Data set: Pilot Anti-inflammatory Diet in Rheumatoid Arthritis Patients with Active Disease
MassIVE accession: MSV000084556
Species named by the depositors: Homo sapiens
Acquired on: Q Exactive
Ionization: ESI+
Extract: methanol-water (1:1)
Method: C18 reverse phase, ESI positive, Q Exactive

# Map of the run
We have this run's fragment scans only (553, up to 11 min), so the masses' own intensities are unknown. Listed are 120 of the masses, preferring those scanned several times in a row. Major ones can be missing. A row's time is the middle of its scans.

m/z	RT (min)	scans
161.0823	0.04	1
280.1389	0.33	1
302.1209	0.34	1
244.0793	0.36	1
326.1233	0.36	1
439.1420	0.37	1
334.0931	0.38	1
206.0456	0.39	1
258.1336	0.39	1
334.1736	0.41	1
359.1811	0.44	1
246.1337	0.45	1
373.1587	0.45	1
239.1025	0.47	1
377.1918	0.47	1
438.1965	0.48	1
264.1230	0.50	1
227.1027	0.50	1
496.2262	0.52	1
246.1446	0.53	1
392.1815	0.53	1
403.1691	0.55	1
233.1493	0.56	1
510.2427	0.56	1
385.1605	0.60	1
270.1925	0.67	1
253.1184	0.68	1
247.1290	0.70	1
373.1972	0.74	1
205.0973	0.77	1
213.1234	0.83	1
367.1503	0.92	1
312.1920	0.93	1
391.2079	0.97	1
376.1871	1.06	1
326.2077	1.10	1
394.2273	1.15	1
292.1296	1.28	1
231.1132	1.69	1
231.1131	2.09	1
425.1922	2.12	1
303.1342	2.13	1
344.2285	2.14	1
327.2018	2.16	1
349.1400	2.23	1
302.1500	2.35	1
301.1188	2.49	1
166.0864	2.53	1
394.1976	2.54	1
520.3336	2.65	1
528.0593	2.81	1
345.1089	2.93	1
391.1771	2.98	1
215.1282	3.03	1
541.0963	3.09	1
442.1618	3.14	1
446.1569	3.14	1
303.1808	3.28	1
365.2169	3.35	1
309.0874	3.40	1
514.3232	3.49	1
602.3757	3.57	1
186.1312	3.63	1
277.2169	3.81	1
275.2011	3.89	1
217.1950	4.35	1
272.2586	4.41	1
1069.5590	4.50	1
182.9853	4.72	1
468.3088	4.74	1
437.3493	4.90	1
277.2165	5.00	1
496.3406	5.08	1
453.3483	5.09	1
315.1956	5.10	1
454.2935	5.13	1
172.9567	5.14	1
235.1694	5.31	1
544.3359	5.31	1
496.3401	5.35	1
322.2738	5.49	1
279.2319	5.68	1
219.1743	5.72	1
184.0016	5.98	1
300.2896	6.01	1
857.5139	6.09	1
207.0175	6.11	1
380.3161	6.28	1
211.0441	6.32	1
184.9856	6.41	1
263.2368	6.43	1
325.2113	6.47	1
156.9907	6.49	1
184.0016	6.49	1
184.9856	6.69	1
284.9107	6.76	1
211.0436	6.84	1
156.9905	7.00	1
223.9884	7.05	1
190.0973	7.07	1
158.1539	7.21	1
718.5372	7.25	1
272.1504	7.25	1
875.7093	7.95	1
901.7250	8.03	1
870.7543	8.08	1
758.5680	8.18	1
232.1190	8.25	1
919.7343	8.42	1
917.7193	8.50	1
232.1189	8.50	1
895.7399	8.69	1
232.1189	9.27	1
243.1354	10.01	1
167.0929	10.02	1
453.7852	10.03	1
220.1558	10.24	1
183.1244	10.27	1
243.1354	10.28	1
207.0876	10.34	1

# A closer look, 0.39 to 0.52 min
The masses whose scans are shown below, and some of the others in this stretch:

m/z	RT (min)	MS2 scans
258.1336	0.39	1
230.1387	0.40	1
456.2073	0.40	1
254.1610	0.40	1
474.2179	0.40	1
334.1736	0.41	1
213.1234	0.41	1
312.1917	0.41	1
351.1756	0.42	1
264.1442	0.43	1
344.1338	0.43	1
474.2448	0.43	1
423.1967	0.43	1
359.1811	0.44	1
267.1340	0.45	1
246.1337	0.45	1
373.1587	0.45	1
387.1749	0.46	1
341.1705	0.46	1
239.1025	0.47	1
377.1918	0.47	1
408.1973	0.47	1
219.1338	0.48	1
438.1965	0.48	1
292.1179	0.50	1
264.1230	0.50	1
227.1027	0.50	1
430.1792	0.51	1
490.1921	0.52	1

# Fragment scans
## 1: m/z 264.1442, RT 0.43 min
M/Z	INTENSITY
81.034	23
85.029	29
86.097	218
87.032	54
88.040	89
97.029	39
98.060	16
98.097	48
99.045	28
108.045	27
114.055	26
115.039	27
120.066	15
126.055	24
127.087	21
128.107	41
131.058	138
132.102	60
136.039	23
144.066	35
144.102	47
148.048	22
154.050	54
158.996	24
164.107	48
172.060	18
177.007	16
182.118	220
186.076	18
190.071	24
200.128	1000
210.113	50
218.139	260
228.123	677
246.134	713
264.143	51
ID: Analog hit: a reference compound | CC(C)CC(NC(C=O)C(O)C(O)C(O)CO)C(=O)O | [M+H]+ | delta -30.0106 | -CH2O. Ion C11H22NO6+, neutral C11H21NO6. The link is tentative.
Peaks:
  264.143 = precursor
  246.134 = C11H20NO5+ (loss of H2O)
  228.123 = C11H18NO4+ (loss of 2 H2O)
  218.139 = C10H20NO4+ (loss of CH2O2)
  210.113 = C11H16NO3+ (loss of 3 H2O)
  200.128 = C10H18NO3+ (loss of CH2O2 + H2O)
  190.071 = C7H12NO5+ (loss of C4H10O)
  182.118 = C10H16NO2+
  164.107 = C10H14NO+
  144.102 = C7H14NO2+
  144.066 = C6H10NO3+
  132.102 = C6H14NO2+
  128.107 = C7H14NO+
  126.055 = C6H8NO2+
  114.055 = C5H8NO2+
  99.045 = C5H7O2+
  98.097 = C6H12N+
  97.029 = C5H5O2+
  88.040 = C3H6NO2+
  86.097 = C5H12N+
  85.029 = C4H5O2+

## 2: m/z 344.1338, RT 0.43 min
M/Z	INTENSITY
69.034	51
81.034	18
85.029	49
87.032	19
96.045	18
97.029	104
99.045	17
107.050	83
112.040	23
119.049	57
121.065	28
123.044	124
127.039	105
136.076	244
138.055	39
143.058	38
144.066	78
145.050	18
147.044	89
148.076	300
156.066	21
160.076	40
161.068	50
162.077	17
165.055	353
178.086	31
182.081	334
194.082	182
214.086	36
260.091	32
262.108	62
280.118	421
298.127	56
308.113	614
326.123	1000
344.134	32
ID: [M+H]+ of C15H21NO8; probably N-Fructosyl tyrosine, O=C(O)C(Cc1ccc(O)cc1)NCC1(O)OC(CO)C(O)C1O or a near isomer. (p = 0.87).
Peaks:
  344.134 = precursor
  326.123 = C15H20NO7+ (loss of H2O)
  308.113 = C15H18NO6+ (loss of 2 H2O)
  280.118 = C14H18NO5+ (loss of CH2O2 + H2O)
  262.108 = C14H16NO4+
  194.082 = C10H12NO3+
  182.081 = C9H12NO3+
  165.055 = C9H9O3+
  160.076 = C10H10NO+
  148.076 = C9H10NO+
  147.044 = C9H7O2+
  144.066 = C6H10NO3+
  136.076 = C8H10NO+
  127.039 = C6H7O3+
  123.044 = C7H7O2+
  119.049 = C8H7O+
  107.050 = C7H7O+
  97.029 = C5H5O2+
  85.029 = C4H5O2+
  69.034 = C4H5O+
Chance of each structure for C15H21NO8 [M+H]+:
  N-Fructosyl tyrosine, O=C(O)C(Cc1ccc(O)cc1)NCC1(O)OC(CO)C(O)C1O, p=27%
  N-(1-deoxy-fructopyranos-1-yl)-tyrosine betaine, O=C(O)C(Cc1ccc(O)cc1)NCC1(O)OCC(O)C(O)C1O, p=15%
  O=C(O)C(Cc1ccc(O)cc1)NCC(=O)C(O)C(O)C(O)CO, p=3%
  none of these, p=55%

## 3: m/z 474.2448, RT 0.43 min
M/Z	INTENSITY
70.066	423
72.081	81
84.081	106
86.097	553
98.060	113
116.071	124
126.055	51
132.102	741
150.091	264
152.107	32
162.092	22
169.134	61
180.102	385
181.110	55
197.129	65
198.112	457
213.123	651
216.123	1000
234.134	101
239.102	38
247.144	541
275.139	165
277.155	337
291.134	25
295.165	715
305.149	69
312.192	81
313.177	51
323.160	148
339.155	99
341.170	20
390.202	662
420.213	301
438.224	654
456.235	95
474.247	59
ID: Likely formula C21H35N3O9 ([M+H]+, ion C21H36N3O9+). (p = 0.85).
Peaks:
  474.247 = precursor
  456.235 = C21H34N3O8+ (loss of H2O)
  438.224 = C21H32N3O7+ (loss of 2 H2O)
  420.213 = C21H30N3O6+ (loss of 3 H2O)
  390.202 = C20H28N3O5+
  339.155 = C16H23N2O6+
  323.160 = C16H23N2O5+
  313.177 = C15H25N2O5+
  312.192 = C15H26N3O4+
  295.165 = C15H23N2O4+
  277.155 = C15H21N2O3+
  247.144 = C14H19N2O2+
  234.134 = C10H20NO5+
  216.123 = C10H18NO4+
  213.123 = C10H17N2O3+
  198.112 = C10H16NO3+
  197.129 = C10H17N2O2+
  180.102 = C10H14NO2+
  169.134 = C9H17N2O+
  150.091 = C9H12NO+
  132.102 = C6H14NO2+
  126.055 = C6H8NO2+
  116.071 = C5H10NO2+
  98.060 = C5H8NO+
  86.097 = C5H12N+
  84.081 = C5H10N+
  72.081 = C4H10N+
  70.066 = C4H8N+
Chance of each structure for C21H35N3O9 [M+H]+:
  CC(C)C(NCC(=O)C(O)C(O)C(O)CO)C(=O)N1CCCC1C(=O)N1CCCC1C(=O)O (in silico), p=21%
  none of these, p=79%

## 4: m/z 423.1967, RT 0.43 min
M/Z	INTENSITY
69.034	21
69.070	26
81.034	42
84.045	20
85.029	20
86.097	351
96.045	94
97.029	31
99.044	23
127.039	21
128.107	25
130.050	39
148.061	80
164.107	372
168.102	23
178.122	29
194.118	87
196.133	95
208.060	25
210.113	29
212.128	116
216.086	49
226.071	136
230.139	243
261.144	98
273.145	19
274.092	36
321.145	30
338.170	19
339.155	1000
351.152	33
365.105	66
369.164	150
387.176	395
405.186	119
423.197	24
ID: Likely formula C17H30N2O10 ([M+H]+, ion C17H31N2O10+). (p = 0.94).
Peaks:
  423.197 = precursor
  405.186 = C17H29N2O9+ (loss of H2O)
  387.176 = C17H27N2O8+ (loss of 2 H2O)
  339.155 = C16H23N2O6+
  261.144 = C11H21N2O5+
  230.139 = C11H20NO4+
  226.071 = C10H12NO5+
  216.086 = C9H14NO5+
  212.128 = C11H18NO3+
  196.133 = C11H18NO2+
  194.118 = C11H16NO2+
  164.107 = C10H14NO+
  148.061 = C5H10NO4+
  96.045 = C5H6NO+
  86.097 = C5H12N+
  81.034 = C5H5O+
Chance of each structure for C17H30N2O10 [M+H]+:
  N-Fructosyl isoleucylglutamate, CCC(C)C(NCC1(O)OCC(O)C(O)C1O)C(=O)NC(CCC(=O)O)C(=O)O, p=14%
  CC(C)CC(NCC(=O)C(O)C(O)C(O)CO)C(=O)NC(CCC(=O)O)C(=O)O (in silico), p=10%
  none of these, p=76%

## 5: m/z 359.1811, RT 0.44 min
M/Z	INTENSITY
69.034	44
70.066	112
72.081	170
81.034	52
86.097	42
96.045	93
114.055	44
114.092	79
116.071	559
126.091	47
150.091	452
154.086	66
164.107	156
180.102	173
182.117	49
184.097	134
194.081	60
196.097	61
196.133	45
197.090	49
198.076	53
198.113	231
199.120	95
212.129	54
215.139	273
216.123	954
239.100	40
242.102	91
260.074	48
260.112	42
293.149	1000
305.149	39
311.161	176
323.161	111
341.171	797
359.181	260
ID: Ion formula C16H27N2O7+; adduct and structure open. (p = 0.95).
Peaks:
  359.181 = precursor
  341.171 = C16H25N2O6+ (loss of H2O)
  323.161 = C16H23N2O5+ (loss of 2 H2O)
  311.161 = C15H23N2O5+ (loss of CH4O2)
  293.149 = C15H21N2O4+
  242.102 = C11H16NO5+
  216.123 = C10H18NO4+
  215.139 = C10H19N2O3+
  212.129 = C11H18NO3+
  198.113 = C10H16NO3+
  198.076 = C9H12NO4+
  196.133 = C11H18NO2+
  196.097 = C10H14NO3+
  194.081 = C10H12NO3+
  184.097 = C9H14NO3+
  182.117 = C10H16NO2+
  180.102 = C10H14NO2+
  164.107 = C10H14NO+
  154.086 = C8H12NO2+
  150.091 = C9H12NO+
  126.091 = C7H12NO+
  116.071 = C5H10NO2+
  114.092 = C6H12NO+
  114.055 = C5H8NO2+
  96.045 = C5H6NO+
  86.097 = C5H12N+
  81.034 = C5H5O+
  72.081 = C4H10N+
  70.066 = C4H8N+
  69.034 = C4H5O+

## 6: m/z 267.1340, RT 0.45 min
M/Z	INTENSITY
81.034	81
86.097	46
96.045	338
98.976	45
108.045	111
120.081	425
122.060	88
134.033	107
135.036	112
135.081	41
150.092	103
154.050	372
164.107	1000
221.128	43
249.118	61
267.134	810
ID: Tentative composition C13H19N2O4+. (p = 0.76). Class: Carboxylic acids and derivatives.
Peaks:
  267.134 = precursor
  164.107 = C10H14NO+
  154.050 = C7H8NO3+
  150.092 = C9H12NO+
  135.081 = C9H11O+
  122.060 = C7H8NO+
  120.081 = C8H10N+
  108.045 = C6H6NO+
  96.045 = C5H6NO+
  86.097 = C5H12N+
  81.034 = C5H5O+

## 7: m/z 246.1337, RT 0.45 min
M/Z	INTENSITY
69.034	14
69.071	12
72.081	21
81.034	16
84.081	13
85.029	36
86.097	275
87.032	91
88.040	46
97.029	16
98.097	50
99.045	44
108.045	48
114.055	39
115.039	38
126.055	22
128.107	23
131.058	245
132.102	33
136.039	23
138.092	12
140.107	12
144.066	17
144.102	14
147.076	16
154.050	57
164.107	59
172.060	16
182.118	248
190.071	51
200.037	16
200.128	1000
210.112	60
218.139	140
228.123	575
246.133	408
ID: Appears at about the same time as scan 1, and the two masses fit one molecule, C11H21NO6, as [M+H]+ there and [M+H-H2O]+ here. So this ion is probably C11H20NO5+.
Peaks:
  246.133 = precursor
  228.123 = C11H18NO4+ (loss of H2O)
  218.139 = C10H20NO4+ (loss of CO)
  210.112 = C11H16NO3+ (loss of 2 H2O)
  200.128 = C10H18NO3+ (loss of CH2O2)
  190.071 = C7H12NO5+ (loss of C4H8)
  182.118 = C10H16NO2+ (loss of CH2O2 + H2O)
  164.107 = C10H14NO+
  108.045 = C6H6NO+
  99.045 = C5H7O2+
  98.097 = C6H12N+
  88.040 = C3H6NO2+
  86.097 = C5H12N+

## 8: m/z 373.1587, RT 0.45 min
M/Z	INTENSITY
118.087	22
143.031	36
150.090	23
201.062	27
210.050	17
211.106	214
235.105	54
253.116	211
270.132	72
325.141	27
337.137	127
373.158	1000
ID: Tentative composition C14H26N2NaO8+. (p = 0.50).
Peaks:
  373.158 = precursor
  270.132 = C11H21NNaO5+
  253.116 = C10H18N2NaO4+
  235.105 = C10H16N2NaO3+
  211.106 = C8H16N2NaO3+
  150.090 = C7H13NNaO+
  143.031 = C4H8NaO4+
  118.087 = C5H12NO2+

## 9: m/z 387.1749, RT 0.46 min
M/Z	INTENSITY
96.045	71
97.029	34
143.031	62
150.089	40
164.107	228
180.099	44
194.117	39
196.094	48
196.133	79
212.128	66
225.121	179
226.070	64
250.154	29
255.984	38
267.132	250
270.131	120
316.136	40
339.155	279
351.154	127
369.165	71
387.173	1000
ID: Elutes with scan 4, and together they fit one molecule, C17H30N2O10, as [M+H]+ there and [M+H-2H2O]+ here. Without that clue: Neutral losses: H2O to 369.165, 2 H2O to 351.154. Small ions: 164.107 C10H14NO+, 97.029 C5H5O2+, 96.045 C5H6NO+.

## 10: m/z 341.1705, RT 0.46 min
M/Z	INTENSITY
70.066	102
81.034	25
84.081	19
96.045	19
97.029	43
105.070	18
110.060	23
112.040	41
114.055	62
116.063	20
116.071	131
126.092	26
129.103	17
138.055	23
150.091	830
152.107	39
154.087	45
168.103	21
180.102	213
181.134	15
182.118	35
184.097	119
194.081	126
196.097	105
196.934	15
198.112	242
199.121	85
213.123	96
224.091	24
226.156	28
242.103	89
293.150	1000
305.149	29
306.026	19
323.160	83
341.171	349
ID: Ion formula C16H25N2O6+; adduct and structure open. (p = 1.00).
Peaks:
  341.171 = precursor
  323.160 = C16H23N2O5+ (loss of H2O)
  293.150 = C15H21N2O4+ (loss of CH4O2)
  242.103 = C11H16NO5+ (loss of C5H9NO)
  213.123 = C10H17N2O3+
  198.112 = C10H16NO3+
  196.097 = C10H14NO3+
  194.081 = C10H12NO3+
  184.097 = C9H14NO3+
  180.102 = C10H14NO2+
  154.087 = C8H12NO2+
  150.091 = C9H12NO+
  116.071 = C5H10NO2+
  114.055 = C5H8NO2+
  112.040 = C5H6NO2+
  97.029 = C5H5O2+
  70.066 = C4H8N+

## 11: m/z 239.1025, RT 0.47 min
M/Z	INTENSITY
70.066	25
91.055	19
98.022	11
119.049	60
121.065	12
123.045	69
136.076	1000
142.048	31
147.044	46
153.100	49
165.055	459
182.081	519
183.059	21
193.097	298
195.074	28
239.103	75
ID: Gly-Tyr, C11H14N2O4, [M+H]+, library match (level 2). SMILES NCC(O)=NC(Cc1ccc(O)cc1)C(=O)O.
Peaks:
  239.103 = precursor
  193.097 = C10H13N2O2+ (loss of CH2O2)
  182.081 = C9H12NO3+ (loss of C2H3NO)
  165.055 = C9H9O3+ (piece *C(Cc1ccc(O)cc1)C(=O)O)
  147.044 = C9H7O2+ (loss of C2H8N2O2)
  136.076 = C8H10NO+ tyrosine immonium
  123.045 = C7H7O2+
  119.049 = C8H7O+
  91.055 = C7H7+ benzyl/tropylium

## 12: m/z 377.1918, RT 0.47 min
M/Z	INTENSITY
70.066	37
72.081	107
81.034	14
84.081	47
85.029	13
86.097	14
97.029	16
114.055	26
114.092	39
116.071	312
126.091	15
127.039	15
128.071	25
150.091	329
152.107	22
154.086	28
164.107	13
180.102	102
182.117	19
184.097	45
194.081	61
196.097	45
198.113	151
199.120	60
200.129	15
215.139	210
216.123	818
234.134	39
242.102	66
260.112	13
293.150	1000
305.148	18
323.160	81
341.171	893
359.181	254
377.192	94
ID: Likely formula C16H28N2O8 ([M+H]+, ion C16H29N2O8+). (p = 0.91).
Peaks:
  377.192 = precursor
  359.181 = C16H27N2O7+ (loss of H2O)
  341.171 = C16H25N2O6+ (loss of 2 H2O)
  323.160 = C16H23N2O5+ (loss of 3 H2O)
  293.150 = C15H21N2O4+
  242.102 = C11H16NO5+
  216.123 = C10H18NO4+
  215.139 = C10H19N2O3+
  198.113 = C10H16NO3+
  196.097 = C10H14NO3+
  194.081 = C10H12NO3+
  184.097 = C9H14NO3+
  180.102 = C10H14NO2+
  150.091 = C9H12NO+
  116.071 = C5H10NO2+
  84.081 = C5H10N+
  72.081 = C4H10N+
Chance of each structure for C16H28N2O8 [M+H]+:
  CC(C)C(NCC(=O)C(O)C(O)C(O)CO)C(=O)N1CCCC1C(=O)O (in silico), p=9%
  CC(C)C(NCC1(O)OC(CO)C(O)C1O)C(=O)N1CCCC1C(=O)O (in silico), p=5%
  none of these, p=86%

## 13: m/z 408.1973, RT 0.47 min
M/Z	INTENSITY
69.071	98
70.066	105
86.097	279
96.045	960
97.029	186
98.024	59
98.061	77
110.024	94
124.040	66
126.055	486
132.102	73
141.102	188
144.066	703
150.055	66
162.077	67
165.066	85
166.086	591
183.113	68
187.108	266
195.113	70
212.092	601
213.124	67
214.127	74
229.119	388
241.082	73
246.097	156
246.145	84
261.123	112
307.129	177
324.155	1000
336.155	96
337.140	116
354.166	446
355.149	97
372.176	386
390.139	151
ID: Likely formula C16H29N3O9 ([M+H]+, ion C16H30N3O9+). (p = 0.97).
Peaks:
  372.176 = C16H26N3O7+ (loss of 2 H2O)
  355.149 = C16H23N2O7+ (loss of 2 H2O + NH3)
  354.166 = C16H24N3O6+ (loss of 3 H2O)
  337.140 = C16H21N2O6+
  336.155 = C16H22N3O5+
  324.155 = C15H22N3O5+
  307.129 = C15H19N2O5+
  261.123 = C14H17N2O3+
  246.145 = C10H20N3O4+
  246.097 = C10H16NO6+
  229.119 = C10H17N2O4+
  213.124 = C10H17N2O3+
  212.092 = C10H14NO4+
  195.113 = C10H15N2O2+
  187.108 = C8H15N2O3+
  183.113 = C9H15N2O2+
  166.086 = C9H12NO2+
  165.066 = C8H9N2O2+
  162.077 = C6H12NO4+
  150.055 = C8H8NO2+
  144.066 = C6H10NO3+
  141.102 = C7H13N2O+
  132.102 = C6H14NO2+
  126.055 = C6H8NO2+
  124.040 = C6H6NO2+
  110.024 = C5H4NO2+
  98.061 = C5H8NO+
  98.024 = C4H4NO2+
  97.029 = C5H5O2+
  96.045 = C5H6NO+
  86.097 = C5H12N+
  70.066 = C4H8N+
  69.071 = C5H9+

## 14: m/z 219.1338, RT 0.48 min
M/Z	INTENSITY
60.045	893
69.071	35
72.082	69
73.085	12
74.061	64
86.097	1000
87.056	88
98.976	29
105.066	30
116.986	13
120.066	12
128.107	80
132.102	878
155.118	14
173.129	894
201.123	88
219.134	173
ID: Putatively Serylleucine (C9H18N2O4, [M+H]+): CC(C)CC(NC(=O)C(N)CO)C(=O)O Ambiguous: Ser-Ile (CCC(C)C(NC(=O)C(N)CO)C(=O)O) fits too.
Peaks:
  219.134 = precursor
  201.123 = C9H17N2O3+ (loss of H2O)
  173.129 = C8H17N2O2+ (loss of CH2O2)
  155.118 = C8H15N2O+ (loss of CH2O2 + H2O)
  132.102 = C6H14NO2+ (loss of C3H5NO2)
  128.107 = C7H14NO+ (loss of C2H5NO3)
  105.066 = C3H9N2O2+
  87.056 = C3H7N2O+
  86.097 = C5H12N+
  74.061 = C3H8NO+
  72.082 = C4H10N+
  69.071 = C5H9+
  60.045 = C2H6NO+

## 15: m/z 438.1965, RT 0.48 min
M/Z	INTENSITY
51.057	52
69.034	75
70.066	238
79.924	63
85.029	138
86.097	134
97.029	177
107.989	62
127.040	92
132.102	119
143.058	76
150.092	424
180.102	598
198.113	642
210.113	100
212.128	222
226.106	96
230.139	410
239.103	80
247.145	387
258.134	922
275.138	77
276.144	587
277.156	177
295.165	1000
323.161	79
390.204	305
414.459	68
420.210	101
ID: Tentative composition C18H32NO11+. (p = 0.54).
Peaks:
  276.144 = C12H22NO6+
  258.134 = C12H20NO5+
  230.139 = C11H20NO4+
  212.128 = C11H18NO3+
  210.113 = C11H16NO3+
  198.113 = C10H16NO3+
  180.102 = C10H14NO2+
  150.092 = C9H12NO+
  132.102 = C6H14NO2+
  127.040 = C6H7O3+
  97.029 = C5H5O2+
  86.097 = C5H12N+
  85.029 = C4H5O2+
  70.066 = C4H8N+
  69.034 = C4H5O+
Chance of each structure for C18H31NO11 [M+H]+:
  COC(=O)C1CC(OCCN)C(OC2OC(CO)C(O)C(O)C2O)CC1C(=O)OC, p=10%
  none of these, p=90%

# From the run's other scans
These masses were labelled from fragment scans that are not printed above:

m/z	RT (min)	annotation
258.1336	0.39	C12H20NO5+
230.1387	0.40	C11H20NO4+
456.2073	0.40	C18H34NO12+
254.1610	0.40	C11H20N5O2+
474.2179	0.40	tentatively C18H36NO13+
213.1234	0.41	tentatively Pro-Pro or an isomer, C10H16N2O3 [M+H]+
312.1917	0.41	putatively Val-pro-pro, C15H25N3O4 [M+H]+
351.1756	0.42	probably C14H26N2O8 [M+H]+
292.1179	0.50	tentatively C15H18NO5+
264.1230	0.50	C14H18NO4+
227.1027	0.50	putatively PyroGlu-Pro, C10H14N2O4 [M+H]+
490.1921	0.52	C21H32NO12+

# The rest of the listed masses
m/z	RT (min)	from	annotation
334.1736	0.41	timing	probably [M+Na]+ of the molecule that gives 312.1917 (putatively Val-pro-pro)
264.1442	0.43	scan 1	probably C11H21NO6 [M+H]+
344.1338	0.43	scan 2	likely N-Fructosyl tyrosine or an isomer, C15H21NO8 [M+H]+
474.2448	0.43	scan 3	probably C21H35N3O9 [M+H]+
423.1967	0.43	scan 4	probably C17H30N2O10 [M+H]+
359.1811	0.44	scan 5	C16H27N2O7+
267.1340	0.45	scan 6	tentatively C13H19N2O4+
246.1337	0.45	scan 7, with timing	probably [M+H-H2O]+ of the molecule that gives 264.1442 (C11H21NO6)
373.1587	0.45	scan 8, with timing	probably [M+Na]+ of the molecule that gives 351.1756 (C14H26N2O8)
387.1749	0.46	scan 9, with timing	probably [M+H-2H2O]+ of the molecule that gives 423.1967 (C17H30N2O10)
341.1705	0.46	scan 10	C16H25N2O6+
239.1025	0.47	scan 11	putatively Gly-Tyr, C11H14N2O4 [M+H]+
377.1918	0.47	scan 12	probably C16H28N2O8 [M+H]+
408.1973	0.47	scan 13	probably C16H29N3O9 [M+H]+
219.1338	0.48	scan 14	putatively Serylleucine or an isomer, C9H18N2O4 [M+H]+
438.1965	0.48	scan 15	tentatively C18H32NO11+
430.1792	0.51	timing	probably [M+Na]+ of the molecule that gives 408.1973 (C16H29N3O9)

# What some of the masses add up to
- At 0.41 min, 2 masses probably come from one molecule, putatively Val-pro-pro (C15H25N3O4): 312.1917 [M+H]+ and 334.1736 [M+Na]+.
- At 0.42 min, 2 masses probably come from one molecule, C14H26N2O8: 351.1756 [M+H]+ and 373.1587 [M+Na]+.
- At 0.43 min, 2 masses probably come from one molecule, C11H21NO6: 264.1442 [M+H]+ and 246.1337 [M+H-H2O]+.
- At 0.43 min, 2 masses probably come from one molecule, C17H30N2O10: 423.1967 [M+H]+ and 387.1749 [M+H-2H2O]+.
- At 0.47 min, 2 masses probably come from one molecule, C16H29N3O9: 408.1973 [M+H]+ and 430.1792 [M+Na]+.